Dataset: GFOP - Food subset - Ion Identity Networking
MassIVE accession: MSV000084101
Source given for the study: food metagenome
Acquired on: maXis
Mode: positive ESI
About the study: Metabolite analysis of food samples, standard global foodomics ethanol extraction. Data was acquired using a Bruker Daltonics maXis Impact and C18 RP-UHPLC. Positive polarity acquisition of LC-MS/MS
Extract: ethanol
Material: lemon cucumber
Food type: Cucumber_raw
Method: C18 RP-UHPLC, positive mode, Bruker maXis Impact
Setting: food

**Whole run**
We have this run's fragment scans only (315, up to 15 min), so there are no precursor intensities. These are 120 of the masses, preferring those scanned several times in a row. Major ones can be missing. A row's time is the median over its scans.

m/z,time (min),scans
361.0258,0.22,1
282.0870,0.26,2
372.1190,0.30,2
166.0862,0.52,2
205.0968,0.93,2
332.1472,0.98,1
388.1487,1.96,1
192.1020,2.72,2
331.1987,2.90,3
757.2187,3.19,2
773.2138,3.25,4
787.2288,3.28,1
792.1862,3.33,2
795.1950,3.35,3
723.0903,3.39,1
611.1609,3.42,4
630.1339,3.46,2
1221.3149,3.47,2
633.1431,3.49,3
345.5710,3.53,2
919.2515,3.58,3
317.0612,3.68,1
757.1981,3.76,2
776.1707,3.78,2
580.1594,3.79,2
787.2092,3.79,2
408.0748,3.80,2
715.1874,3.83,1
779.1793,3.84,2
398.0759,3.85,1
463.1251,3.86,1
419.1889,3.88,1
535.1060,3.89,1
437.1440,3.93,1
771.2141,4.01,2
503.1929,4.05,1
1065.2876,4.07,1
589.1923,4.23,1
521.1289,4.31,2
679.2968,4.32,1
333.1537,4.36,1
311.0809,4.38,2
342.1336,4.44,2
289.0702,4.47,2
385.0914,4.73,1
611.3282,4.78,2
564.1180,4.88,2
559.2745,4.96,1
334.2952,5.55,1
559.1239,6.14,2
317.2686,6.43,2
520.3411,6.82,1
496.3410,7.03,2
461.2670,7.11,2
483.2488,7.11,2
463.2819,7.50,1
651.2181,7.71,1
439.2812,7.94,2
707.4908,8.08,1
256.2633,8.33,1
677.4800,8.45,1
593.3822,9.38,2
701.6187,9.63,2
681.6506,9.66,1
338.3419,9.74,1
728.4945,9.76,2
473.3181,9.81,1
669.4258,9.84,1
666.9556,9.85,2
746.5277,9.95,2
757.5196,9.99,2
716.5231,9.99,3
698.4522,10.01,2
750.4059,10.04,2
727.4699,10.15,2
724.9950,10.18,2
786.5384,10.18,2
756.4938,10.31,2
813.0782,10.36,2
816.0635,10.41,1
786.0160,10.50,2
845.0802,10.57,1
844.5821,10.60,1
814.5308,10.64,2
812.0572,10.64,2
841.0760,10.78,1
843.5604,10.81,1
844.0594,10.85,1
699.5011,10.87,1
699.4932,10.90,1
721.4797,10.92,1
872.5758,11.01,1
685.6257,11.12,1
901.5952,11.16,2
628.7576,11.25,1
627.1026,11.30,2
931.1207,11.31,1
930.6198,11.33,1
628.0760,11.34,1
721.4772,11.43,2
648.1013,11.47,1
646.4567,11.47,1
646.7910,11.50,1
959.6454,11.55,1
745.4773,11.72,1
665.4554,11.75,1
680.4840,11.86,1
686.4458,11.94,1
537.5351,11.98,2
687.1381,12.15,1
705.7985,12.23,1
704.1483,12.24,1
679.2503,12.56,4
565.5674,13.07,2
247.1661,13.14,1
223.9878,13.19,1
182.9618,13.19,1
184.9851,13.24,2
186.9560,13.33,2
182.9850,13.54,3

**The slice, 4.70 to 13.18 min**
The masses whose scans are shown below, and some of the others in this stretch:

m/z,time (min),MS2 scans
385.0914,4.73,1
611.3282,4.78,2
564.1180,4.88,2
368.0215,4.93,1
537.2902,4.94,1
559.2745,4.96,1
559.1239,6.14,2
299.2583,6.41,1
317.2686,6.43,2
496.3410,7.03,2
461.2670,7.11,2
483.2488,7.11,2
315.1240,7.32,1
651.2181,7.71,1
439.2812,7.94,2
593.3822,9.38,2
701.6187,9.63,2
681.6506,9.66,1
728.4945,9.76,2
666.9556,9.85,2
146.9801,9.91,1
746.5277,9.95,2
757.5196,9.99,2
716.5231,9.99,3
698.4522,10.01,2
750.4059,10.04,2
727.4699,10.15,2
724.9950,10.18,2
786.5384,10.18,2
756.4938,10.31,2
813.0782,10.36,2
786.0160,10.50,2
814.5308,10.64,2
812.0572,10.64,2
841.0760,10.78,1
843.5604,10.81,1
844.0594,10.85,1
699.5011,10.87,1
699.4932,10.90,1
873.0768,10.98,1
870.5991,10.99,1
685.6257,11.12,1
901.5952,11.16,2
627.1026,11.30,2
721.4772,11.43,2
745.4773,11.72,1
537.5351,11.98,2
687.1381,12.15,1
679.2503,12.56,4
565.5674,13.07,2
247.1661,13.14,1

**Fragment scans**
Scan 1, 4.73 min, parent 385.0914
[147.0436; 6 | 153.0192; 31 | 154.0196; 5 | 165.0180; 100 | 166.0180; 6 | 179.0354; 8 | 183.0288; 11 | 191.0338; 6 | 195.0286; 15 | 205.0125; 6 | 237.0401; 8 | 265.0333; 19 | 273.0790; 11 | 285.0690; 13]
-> Best ion formula, uncertain: C20H17O8+. (p = 0.85).
Peak assignments: 265.0333 C12H9O7+; 237.0401 C11H9O6+; 195.0286 C9H7O5+; 191.0338 C10H7O4+; 183.0288 C8H7O5+; 165.0180 C8H5O4+; 147.0436 C9H7O2+

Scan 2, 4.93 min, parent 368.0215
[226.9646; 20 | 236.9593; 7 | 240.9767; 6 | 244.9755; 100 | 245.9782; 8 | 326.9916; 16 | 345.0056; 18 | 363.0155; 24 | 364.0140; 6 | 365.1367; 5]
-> Likely inorganic or metal-containing ion. (p = 0.80)

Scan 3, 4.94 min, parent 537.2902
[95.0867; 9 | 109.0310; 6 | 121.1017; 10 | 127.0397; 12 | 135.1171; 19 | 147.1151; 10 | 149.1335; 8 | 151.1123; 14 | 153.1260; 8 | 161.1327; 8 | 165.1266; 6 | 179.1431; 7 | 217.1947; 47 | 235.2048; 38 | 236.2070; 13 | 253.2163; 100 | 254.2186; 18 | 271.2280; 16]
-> Likely formula C25H44O12 ([M+H]+, ion C25H45O12+). (p = 0.94).
Peak assignments: 253.2163 C16H29O2+; 235.2048 C16H27O+; 217.1947 C16H25+; 179.1431 C12H19O+; 165.1266 C11H17O+; 161.1327 C12H17+; 151.1123 C10H15O+; 135.1171 C10H15+; 127.0397 C6H7O3+; 121.1017 C9H13+

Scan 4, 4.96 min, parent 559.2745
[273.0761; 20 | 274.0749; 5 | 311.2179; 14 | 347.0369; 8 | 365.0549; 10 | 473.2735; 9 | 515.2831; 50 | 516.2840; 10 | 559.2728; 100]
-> Likely formula C25H44O12 ([M+Na]+, ion C25H44NaO12+). This ion alone may not settle the call. (p = 0.90).
Peak assignments: 559.2728 precursor; 515.2831 C24H44NaO10+ (loss of CO2); 311.2179 C16H32NaO4+; 273.0761 C15H13O5+

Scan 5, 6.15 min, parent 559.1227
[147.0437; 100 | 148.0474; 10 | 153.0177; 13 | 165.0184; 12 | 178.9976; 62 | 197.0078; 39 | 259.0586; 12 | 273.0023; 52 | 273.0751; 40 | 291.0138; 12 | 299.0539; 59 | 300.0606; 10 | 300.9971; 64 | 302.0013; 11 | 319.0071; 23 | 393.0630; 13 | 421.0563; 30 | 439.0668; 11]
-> Likely formula C30H22O11 ([M+H]+, ion C30H23O11+). (p = 0.95).
Peak assignments: 439.0668 C22H15O10+; 421.0563 C22H13O9+; 299.0539 C16H11O6+; 291.0138 C13H7O8+; 273.0751 C15H13O5+; 197.0078 C8H5O6+; 165.0184 C8H5O4+; 153.0177 C7H5O4+; 147.0437 C9H7O2+

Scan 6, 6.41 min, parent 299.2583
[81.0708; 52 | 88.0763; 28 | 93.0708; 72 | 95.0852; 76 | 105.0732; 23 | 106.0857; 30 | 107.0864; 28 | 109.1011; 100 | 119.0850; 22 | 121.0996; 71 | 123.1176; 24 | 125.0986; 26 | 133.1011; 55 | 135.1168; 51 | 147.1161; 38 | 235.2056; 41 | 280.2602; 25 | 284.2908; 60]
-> Composition C18H35O3+; not identified further. (p = 0.99).
Peak assignments: 235.2056 C16H27O+; 147.1161 C11H15+; 135.1168 C10H15+; 133.1011 C10H13+; 123.1176 C9H15+; 119.0850 C9H11+; 109.1011 C8H13+; 107.0864 C8H11+; 95.0852 C7H11+; 93.0708 C7H9+; 81.0708 C6H9+

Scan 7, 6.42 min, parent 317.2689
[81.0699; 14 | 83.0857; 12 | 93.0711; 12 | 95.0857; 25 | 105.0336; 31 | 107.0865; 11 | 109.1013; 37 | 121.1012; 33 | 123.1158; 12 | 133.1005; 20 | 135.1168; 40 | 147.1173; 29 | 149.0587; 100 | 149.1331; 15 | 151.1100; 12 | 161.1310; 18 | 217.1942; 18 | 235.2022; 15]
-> Best ion formula, uncertain: C18H37O4+. (p = 0.80).
Peak assignments: 217.1942 C16H25+; 149.1331 C11H17+; 147.1173 C11H15+; 135.1168 C10H15+; 133.1005 C10H13+; 121.1012 C9H13+; 109.1013 C8H13+; 95.0857 C7H11+; 83.0857 C6H11+; 81.0699 C6H9+
Ranked candidates for C18H36O4 [M+H]+: 10,13-dihydroxyoctadecanoic acid, CCCCCC(O)CCC(O)CCCCCCCCC(=O)O 0.04; 7,8-dihydroxy stearic acid, CCCCCCCCCCC(O)C(O)CCCCCC(=O)O 0.04; 9,10-Dihydroxystearic acid, CCCCCCCCC(O)C(O)CCCCCCCC(=O)O 0.04; none of these 0.88

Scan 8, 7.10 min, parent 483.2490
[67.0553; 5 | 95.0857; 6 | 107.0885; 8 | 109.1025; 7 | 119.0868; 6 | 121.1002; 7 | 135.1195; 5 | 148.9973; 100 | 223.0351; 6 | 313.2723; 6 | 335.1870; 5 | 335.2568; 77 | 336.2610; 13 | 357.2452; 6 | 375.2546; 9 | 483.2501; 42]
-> Likely formula C23H41O7P ([M+Na]+, ion C23H41NaO7P+). (p = 0.98).
Peak assignments: 483.2501 precursor; 313.2723 C19H37O3+; 148.9973 C2H7NaO4P+; 121.1002 C9H13+; 95.0857 C7H11+
Ranked candidates for C23H41O7P [M+Na]+: CCC=CCC=CCC=CCCCCCCCC(=O)OCC(O)COP(=O)(O)OCC 0.43; CCC=CCC=CCC=CCCCCCCCC(=O)OC(CO)COP(=O)(O)OCC (in silico) 0.03; none of these 0.54

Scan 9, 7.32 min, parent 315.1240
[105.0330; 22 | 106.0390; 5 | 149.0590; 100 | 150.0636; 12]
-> [M+H]+ of C18H18O5; probably Diethylene glycol dibenzoate, O=C(OCCOCCOC(=O)c1ccccc1)c1ccccc1 or a near isomer. (p = 0.89).
Peak assignments: 149.0590 C9H9O2+; 105.0330 C7H5O+
Ranked candidates for C18H18O5 [M+H]+: Diethylene glycol dibenzoate, O=C(OCCOCCOC(=O)c1ccccc1)c1ccccc1 0.42; none of these 0.58

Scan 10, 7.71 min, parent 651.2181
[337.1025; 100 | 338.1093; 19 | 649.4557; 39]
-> Best ion formula, uncertain: C36H36NaO10+.

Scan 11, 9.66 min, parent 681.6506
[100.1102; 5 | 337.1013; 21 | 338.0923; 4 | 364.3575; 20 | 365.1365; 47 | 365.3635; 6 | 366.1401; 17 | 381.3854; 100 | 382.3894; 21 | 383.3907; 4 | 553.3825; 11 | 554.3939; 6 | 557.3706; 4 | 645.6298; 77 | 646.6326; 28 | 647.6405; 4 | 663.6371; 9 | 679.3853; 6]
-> Likely formula C42H84N2O4 ([M+H]+, ion C42H85N2O4+). (p = 0.96).
Peak assignments: 663.6371 C42H83N2O3+ (loss of H2O); 645.6298 C42H81N2O2+ (loss of 2 H2O); 381.3854 C24H49N2O+; 364.3575 C24H46NO+
Ranked candidates for C42H84N2O4 [M+H]+: CCCCCCC(O)CCCCCCCCCCC(=O)NCCCCCCNC(=O)CCCCCCCCCCC(O)CCCCCC 0.51; CCCCCCCCC(O)CCCCCCCCC(=O)NCCCCCCNC(=O)CCCCCCCCC(O)CCCCCCCC 0.04; none of these 0.45

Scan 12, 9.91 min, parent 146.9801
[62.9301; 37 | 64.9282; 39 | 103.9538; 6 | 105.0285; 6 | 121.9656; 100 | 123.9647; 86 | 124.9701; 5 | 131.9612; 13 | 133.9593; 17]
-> Likely inorganic or metal-containing ion. (p = 0.80)

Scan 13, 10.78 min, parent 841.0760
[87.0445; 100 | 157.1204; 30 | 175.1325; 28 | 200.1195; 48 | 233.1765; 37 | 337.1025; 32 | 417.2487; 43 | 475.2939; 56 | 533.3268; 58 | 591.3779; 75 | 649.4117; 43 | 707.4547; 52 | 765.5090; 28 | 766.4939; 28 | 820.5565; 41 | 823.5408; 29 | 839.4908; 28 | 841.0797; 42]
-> Low-mass fragments fit 87.0445 C4H7O2+.

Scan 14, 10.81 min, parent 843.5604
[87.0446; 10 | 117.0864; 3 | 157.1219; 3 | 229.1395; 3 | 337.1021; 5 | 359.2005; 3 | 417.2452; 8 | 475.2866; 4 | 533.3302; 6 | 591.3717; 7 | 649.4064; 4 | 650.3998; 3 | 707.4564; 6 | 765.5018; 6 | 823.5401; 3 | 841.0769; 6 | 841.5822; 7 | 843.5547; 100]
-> Low-mass fragments fit 87.0446 C4H7O2+.

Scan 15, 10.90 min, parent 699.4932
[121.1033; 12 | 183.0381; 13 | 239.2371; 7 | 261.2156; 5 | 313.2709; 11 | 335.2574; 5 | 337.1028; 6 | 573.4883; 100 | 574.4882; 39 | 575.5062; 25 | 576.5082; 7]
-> Tentatively CCC=CCC=CCC=CCCCCCCCC(=O)OC(COC(=O)CCCCCCCCCCCCCCC)COP(=O)(O)OCC or a related isomer (C39H71O8P, [M+H]+). (p = 0.67).
Peak assignments: 573.4883 C37H65O4+; 335.2574 C21H35O3+; 239.2371 C16H31O+

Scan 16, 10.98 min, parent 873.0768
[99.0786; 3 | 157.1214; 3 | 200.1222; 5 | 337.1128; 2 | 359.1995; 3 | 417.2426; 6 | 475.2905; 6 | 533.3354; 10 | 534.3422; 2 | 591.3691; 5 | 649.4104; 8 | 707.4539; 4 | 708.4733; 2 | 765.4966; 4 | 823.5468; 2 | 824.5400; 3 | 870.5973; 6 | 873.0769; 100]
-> No confident match or formula.

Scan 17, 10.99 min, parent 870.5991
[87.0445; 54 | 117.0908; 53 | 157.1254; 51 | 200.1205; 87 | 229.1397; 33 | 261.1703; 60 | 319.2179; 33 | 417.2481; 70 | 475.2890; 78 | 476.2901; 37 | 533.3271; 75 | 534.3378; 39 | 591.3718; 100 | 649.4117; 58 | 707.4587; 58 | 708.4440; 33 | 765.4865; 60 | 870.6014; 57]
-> Low-mass fragments fit 117.0908 C6H13O2+, 87.0445 C4H7O2+.

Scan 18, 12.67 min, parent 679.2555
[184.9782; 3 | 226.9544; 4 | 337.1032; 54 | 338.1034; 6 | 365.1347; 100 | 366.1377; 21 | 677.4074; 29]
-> Ranked ion formulas (unconfirmed): C28H43N2O17+, score 0.16.

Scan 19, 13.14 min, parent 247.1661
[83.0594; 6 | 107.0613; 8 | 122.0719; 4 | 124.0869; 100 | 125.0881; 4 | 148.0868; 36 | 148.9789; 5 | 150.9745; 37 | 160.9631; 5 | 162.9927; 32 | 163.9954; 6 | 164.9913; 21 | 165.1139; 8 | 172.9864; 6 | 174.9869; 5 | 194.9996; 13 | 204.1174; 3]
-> Composition C12H19N6+; not identified further. (p = 0.92).
Peak assignments: 165.1139 C8H13N4+ (loss of C4H6N2); 148.0868 C8H10N3+ (loss of C4H9N3); 124.0869 C6H10N3+; 122.0719 C6H8N3+; 107.0613 C6H7N2+; 83.0594 C4H7N2+

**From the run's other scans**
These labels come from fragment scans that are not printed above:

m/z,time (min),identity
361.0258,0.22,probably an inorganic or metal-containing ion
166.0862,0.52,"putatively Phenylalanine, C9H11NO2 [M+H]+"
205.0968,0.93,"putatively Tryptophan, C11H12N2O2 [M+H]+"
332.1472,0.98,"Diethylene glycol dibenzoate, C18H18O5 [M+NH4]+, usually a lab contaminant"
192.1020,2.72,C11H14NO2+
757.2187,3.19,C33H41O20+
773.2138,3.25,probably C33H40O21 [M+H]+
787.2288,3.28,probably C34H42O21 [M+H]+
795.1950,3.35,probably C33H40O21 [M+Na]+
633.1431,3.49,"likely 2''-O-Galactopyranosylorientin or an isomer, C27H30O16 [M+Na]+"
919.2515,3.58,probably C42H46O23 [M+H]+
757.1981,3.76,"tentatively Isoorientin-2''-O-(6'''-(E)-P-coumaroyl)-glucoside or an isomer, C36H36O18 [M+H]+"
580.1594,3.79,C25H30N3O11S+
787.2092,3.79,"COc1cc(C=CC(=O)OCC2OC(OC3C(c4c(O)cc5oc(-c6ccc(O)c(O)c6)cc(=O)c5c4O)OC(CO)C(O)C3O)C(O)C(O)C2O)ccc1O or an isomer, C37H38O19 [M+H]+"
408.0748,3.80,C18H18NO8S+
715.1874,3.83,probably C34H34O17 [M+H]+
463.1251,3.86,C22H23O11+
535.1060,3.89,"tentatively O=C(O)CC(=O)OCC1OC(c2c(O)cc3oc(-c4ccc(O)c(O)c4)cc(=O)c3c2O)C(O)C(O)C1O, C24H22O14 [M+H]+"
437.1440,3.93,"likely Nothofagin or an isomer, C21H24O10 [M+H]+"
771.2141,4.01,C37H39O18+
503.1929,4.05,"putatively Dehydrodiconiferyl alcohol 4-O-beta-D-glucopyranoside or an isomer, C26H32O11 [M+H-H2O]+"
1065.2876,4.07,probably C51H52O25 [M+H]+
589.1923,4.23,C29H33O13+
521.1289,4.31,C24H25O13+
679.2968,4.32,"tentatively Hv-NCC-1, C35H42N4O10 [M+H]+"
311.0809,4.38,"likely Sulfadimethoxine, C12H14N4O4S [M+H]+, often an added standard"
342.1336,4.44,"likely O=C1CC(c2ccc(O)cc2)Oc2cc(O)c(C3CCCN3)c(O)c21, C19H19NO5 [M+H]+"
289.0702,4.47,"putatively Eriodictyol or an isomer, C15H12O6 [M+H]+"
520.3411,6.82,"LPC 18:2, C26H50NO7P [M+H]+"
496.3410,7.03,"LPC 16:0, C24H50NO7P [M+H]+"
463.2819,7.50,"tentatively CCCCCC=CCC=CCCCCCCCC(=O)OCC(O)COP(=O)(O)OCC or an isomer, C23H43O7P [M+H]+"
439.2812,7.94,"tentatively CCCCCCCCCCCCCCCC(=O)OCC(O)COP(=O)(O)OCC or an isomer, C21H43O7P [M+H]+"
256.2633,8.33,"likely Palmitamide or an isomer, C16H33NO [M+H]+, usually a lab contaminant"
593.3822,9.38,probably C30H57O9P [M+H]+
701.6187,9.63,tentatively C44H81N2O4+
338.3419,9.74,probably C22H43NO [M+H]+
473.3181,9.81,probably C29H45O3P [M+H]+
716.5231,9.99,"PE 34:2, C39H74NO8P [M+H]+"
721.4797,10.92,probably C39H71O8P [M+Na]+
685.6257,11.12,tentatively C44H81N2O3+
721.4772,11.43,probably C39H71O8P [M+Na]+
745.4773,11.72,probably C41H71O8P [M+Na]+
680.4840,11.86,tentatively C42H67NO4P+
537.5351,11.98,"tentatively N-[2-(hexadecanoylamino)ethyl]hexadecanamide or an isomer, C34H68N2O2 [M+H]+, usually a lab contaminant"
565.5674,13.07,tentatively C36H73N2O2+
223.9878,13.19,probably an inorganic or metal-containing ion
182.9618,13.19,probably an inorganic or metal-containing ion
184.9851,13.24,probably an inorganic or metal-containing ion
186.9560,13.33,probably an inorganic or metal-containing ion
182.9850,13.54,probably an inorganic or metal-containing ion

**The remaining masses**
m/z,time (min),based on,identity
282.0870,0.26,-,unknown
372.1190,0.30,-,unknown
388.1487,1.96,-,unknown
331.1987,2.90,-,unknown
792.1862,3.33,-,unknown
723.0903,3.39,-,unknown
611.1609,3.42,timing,probably [M+H]+ of the molecule that gives 633.1431 (likely 2''-O-Galactopyranosylorientin or an isomer)
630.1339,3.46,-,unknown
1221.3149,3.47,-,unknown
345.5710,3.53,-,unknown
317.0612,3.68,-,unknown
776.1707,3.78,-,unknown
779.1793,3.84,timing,probably [M+Na]+ of the molecule that gives 757.1981 (C36H36O18)
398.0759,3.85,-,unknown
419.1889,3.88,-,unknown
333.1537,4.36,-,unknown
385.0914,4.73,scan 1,tentatively C20H17O8+
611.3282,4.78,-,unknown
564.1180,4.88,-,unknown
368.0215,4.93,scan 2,probably an inorganic or metal-containing ion
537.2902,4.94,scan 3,probably C25H44O12 [M+H]+
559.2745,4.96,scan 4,probably C25H44O12 [M+Na]+
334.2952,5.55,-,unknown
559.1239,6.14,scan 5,probably C30H22O11 [M+H]+
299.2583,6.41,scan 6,C18H35O3+
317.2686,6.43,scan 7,tentatively C18H37O4+
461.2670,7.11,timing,probably [M+H]+ of the molecule that gives 483.2488 (C23H41O7P)
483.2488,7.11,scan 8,probably C23H41O7P [M+Na]+
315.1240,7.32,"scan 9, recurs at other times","likely Diethylene glycol dibenzoate or an isomer, C18H18O5 [M+H]+, usually a lab contaminant (perhaps background, or a peak's tail)"
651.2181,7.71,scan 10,tentatively C36H36NaO10+
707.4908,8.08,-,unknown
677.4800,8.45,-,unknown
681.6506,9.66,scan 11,probably C42H84N2O4 [M+H]+
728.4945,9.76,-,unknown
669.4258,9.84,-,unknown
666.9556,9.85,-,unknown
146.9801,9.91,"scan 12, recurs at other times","probably an inorganic or metal-containing ion (perhaps background, or a peak's tail)"
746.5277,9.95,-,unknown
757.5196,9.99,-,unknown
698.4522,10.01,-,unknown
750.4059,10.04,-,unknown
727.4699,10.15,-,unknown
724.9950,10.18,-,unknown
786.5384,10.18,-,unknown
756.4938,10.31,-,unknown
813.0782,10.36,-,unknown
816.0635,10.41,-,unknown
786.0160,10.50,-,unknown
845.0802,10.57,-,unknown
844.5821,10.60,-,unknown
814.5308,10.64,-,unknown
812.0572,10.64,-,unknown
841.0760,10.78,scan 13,unknown
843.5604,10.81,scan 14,unknown
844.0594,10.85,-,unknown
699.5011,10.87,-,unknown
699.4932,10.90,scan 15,"tentatively CCC=CCC=CCC=CCCCCCCCC(=O)OC(COC(=O)CCCCCCCCCCCCCCC)COP(=O)(O)OCC or an isomer, C39H71O8P [M+H]+"
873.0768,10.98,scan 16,unknown
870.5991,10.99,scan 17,unknown
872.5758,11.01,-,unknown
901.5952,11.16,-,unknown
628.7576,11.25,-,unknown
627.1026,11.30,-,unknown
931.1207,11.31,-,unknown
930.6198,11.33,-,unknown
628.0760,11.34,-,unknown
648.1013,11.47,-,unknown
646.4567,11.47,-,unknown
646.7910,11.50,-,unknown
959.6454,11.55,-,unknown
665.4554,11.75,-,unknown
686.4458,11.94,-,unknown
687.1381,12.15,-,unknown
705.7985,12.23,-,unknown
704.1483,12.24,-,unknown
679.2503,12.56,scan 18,unknown
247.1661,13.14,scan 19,C12H19N6+

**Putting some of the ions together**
- At 3.49 min, 2 masses probably come from one molecule, likely 2''-O-Galactopyranosylorientin or an isomer (C27H30O16): 633.1431 [M+Na]+ and 611.1609 [M+H]+.
- At 3.76 min, 2 masses probably come from one molecule, tentatively Isoorientin-2''-O-(6'''-(E)-P-coumaroyl)-glucoside or an isomer (C36H36O18): 757.1981 [M+H]+ and 779.1793 [M+Na]+.
- At 7.11 min, 2 masses probably come from one molecule, C23H41O7P: 483.2488 [M+Na]+ and 461.2670 [M+H]+.